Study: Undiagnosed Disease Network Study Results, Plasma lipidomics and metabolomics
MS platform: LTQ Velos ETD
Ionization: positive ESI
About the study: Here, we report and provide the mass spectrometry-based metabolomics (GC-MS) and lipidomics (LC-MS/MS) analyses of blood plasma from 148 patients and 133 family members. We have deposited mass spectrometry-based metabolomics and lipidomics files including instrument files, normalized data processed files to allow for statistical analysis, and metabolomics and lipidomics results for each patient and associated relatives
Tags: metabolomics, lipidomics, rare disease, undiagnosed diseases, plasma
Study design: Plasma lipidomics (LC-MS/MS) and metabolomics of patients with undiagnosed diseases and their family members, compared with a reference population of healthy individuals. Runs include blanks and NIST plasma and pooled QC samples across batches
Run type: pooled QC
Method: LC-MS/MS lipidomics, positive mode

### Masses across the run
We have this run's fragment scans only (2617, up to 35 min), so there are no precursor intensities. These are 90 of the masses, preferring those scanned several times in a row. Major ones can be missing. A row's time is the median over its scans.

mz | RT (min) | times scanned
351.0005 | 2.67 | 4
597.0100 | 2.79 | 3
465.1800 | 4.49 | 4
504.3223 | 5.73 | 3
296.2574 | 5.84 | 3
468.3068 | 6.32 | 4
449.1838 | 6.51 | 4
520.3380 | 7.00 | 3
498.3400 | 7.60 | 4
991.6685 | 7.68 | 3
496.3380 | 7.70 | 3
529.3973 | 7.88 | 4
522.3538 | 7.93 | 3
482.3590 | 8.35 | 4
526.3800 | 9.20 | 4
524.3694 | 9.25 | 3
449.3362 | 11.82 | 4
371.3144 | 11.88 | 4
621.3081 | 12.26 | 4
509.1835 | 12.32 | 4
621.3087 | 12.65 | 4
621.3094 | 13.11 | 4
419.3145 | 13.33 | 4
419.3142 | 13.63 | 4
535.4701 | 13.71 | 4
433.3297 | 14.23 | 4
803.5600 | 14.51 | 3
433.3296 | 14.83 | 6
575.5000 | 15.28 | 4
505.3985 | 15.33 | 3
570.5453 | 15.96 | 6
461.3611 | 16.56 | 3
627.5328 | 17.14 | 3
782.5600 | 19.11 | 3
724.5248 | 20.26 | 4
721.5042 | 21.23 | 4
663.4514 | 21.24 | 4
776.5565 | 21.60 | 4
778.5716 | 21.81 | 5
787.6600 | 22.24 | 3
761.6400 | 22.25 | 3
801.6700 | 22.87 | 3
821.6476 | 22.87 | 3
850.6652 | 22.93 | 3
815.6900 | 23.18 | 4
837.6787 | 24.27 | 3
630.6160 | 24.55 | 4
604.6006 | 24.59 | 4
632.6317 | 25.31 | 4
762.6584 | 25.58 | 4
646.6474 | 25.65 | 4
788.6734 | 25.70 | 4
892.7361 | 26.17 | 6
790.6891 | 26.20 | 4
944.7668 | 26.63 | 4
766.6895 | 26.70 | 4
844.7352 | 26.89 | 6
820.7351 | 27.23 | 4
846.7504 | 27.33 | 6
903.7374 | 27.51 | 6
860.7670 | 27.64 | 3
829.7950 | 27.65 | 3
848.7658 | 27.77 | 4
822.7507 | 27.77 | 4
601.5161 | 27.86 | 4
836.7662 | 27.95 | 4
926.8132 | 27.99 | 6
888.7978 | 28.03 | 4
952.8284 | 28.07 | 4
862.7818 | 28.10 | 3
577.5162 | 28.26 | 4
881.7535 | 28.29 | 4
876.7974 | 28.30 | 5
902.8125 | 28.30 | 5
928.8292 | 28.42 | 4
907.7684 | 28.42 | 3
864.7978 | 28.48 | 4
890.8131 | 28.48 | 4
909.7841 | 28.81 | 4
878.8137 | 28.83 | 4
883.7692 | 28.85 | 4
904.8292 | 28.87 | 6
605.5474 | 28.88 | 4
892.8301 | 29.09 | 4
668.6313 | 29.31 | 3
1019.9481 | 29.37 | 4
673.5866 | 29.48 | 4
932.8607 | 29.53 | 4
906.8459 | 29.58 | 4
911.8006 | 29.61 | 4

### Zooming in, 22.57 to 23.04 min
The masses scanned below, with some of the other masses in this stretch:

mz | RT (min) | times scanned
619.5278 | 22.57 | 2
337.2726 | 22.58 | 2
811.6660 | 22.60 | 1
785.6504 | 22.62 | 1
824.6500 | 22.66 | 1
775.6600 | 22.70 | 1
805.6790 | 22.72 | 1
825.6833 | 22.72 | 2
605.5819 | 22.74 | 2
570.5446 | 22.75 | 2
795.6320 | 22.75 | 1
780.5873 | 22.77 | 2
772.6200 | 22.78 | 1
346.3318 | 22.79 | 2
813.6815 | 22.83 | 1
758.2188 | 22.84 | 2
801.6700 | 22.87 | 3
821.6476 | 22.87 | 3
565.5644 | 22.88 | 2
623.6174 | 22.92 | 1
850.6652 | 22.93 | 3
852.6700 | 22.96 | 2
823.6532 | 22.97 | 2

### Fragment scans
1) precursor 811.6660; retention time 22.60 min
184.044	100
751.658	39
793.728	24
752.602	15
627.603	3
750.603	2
Likely formula C47H91N2O6P ([M+H]+, ion C47H92N2O6P+). This scan alone may not settle the call. (p = 0.74)

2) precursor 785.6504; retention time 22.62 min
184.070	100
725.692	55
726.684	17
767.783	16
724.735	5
Ion formula C45H90N2O6P+; adduct and structure open. This scan alone may not settle the call.

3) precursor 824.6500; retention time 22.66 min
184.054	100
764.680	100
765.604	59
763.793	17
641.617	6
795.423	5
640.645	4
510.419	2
Tentative composition C48H91NO7P+. This scan alone may not settle the call.

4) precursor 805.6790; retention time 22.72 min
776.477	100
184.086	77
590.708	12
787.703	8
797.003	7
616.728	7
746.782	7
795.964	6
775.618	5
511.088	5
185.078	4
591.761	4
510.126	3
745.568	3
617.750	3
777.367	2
Tentative composition C45H94N2O7P+. This scan alone may not settle the call.

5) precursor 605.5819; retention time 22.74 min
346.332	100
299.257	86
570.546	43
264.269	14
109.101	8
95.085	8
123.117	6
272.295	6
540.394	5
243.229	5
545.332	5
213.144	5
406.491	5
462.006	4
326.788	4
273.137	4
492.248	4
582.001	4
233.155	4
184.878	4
Reads as inorganic or metal-containing ion. This scan alone may not settle the call. (p = 0.78)

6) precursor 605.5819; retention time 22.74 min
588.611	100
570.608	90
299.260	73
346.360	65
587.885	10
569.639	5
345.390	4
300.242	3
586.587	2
Reads as inorganic or metal-containing ion. This scan alone may not settle the call. (p = 0.78)

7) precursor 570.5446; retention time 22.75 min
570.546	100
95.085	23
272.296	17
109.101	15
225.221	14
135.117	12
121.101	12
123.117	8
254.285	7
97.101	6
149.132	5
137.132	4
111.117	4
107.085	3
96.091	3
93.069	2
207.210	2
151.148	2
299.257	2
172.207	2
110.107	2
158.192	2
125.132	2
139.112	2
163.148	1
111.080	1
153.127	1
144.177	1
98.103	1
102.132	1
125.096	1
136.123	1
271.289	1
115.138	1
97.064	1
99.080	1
Low-mass fragments fit 163.148 C12H19+, 153.127 C10H17O+, 151.148 C11H19+, 149.132 C11H17+, 139.112 C9H15O+, 137.132 C10H17+, 135.117 C10H15+, 125.132 C9H17+, 123.117 C9H15+, 121.101 C9H13+, 111.117 C8H15+, 111.080 C7H11O+, 109.101 C8H13+, 107.085 C8H11+, 97.101 C7H13+, 95.085 C7H11+, 93.069 C7H9+. Formula: undetermined. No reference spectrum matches.

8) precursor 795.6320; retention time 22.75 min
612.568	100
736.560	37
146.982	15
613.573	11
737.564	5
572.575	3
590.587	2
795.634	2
Likely formula C44H89N2O6P ([M+Na]+, ion C44H89N2NaO6P+). (p = 0.78). Class: Sphingolipids.
Peak assignments: 146.982 C2H5NaO4P+ | 736.560 C41H80NNaO6P+ loss of C3H9N | 795.634 C44H89N2NaO6P+ (precursor)

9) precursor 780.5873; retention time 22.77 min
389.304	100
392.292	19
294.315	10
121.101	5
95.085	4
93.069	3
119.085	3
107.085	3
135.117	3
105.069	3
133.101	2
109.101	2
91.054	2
Ion formula C45H83NO7P+; adduct and structure open. (p = 1.00). Class: Glycerophospholipids.
Peak assignments: 95.085 C7H11+ | 121.101 C9H13+ | 294.315 C20H40N+ | 389.304 C25H41O3+ | 392.292 C20H43NO4P+

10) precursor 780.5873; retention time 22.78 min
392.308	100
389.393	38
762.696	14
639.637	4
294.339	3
Tentative composition C45H83NO7P+.

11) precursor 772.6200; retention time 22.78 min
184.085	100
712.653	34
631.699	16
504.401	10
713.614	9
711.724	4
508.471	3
Tentative composition C44H87NO7P+. This scan alone may not settle the call. (p = 0.68)

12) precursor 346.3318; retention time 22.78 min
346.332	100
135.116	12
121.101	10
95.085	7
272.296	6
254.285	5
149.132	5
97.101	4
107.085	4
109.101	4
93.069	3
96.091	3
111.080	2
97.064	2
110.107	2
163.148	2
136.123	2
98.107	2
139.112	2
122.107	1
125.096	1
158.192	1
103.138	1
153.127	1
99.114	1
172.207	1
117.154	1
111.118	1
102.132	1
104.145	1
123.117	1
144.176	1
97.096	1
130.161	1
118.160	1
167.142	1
Low-mass fragments fit 139.112 C9H15O+, 135.116 C10H15+, 125.096 C8H13O+, 123.117 C9H15+, 121.101 C9H13+, 111.080 C7H11O+, 109.101 C8H13+, 107.085 C8H11+, 97.101 C7H13+, 97.064 C6H9O+, 95.085 C7H11+, 93.069 C7H9+. Formula: undetermined. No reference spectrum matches.

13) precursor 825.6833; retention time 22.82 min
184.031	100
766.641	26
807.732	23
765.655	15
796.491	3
A weak lead: SM 43:3;O2, C48H93N2O6P, [M+H]+. This scan alone may not settle the call. (p = 0.51)

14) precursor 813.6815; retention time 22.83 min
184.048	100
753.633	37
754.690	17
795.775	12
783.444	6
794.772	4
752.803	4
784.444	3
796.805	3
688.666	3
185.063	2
Tentative composition C47H94N2O6P+. This scan alone may not settle the call.

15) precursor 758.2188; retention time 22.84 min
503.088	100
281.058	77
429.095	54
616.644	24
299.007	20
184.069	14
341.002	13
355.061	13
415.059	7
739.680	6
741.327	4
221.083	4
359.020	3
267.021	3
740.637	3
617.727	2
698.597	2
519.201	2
Reads as siloxane background ion. This scan alone may not settle the call. (p = 0.93)

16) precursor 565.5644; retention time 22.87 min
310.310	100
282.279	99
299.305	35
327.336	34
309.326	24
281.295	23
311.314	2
[M+H]+ of C36H72N2O2; probably N-[2-(hexadecanoylamino)ethyl]octadecanamide, CCCCCCCCCCCCCCCCCC(=O)NCCNC(=O)CCCCCCCCCCCCCCC or a near isomer. (p = 0.73). Class: Fatty Acyls.
Peak assignments: 281.295 C18H37N2+ | 282.279 C18H36NO+ | 299.305 C18H39N2O+ | 309.326 C20H41N2+ | 310.310 C20H40NO+ | 327.336 C20H43N2O+

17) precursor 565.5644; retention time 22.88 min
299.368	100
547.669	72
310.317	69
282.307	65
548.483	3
Ion formula C36H73N2O2+; adduct and structure open. This scan alone may not settle the call. Much of the strong signal is not assigned to this ion.

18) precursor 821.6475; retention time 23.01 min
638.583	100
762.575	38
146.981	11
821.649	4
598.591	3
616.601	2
Likely formula C46H91N2O6P ([M+Na]+, ion C46H91N2NaO6P+). (p = 0.99). Class: Sphingolipids.
Peak assignments: 146.981 C2H5NaO4P+ | 762.575 C43H82NNaO6P+ loss of C3H9N | 821.649 C46H91N2NaO6P+ (precursor)

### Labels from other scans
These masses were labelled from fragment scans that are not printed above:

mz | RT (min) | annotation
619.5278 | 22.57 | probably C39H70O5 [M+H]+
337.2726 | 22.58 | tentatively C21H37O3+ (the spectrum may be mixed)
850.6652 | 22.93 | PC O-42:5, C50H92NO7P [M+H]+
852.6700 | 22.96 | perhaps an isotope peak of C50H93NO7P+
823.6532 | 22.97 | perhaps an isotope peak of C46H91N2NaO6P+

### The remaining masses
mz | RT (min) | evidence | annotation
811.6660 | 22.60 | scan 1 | probably C47H91N2O6P [M+H]+
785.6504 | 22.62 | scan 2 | probably C45H90N2O6P+
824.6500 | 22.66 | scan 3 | tentatively C48H91NO7P+
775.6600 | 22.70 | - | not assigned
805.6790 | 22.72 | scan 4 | tentatively C45H94N2O7P+
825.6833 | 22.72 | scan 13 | tentatively SM 43:3;O2, C48H93N2O6P [M+H]+
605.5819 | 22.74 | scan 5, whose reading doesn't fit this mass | not assigned
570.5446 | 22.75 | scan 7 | not assigned
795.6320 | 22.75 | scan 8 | probably C44H89N2O6P [M+Na]+
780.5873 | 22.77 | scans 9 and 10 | C45H83NO7P+
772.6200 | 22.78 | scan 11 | tentatively C44H87NO7P+
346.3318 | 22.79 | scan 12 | not assigned
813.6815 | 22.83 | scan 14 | tentatively C47H94N2O6P+
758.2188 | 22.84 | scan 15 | probably a siloxane background ion
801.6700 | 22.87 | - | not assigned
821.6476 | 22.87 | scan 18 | probably C46H91N2O6P [M+Na]+
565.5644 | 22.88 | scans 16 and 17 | likely N-[2-(hexadecanoylamino)ethyl]octadecanamide or an isomer, C36H72N2O2 [M+H]+, usually a lab contaminant
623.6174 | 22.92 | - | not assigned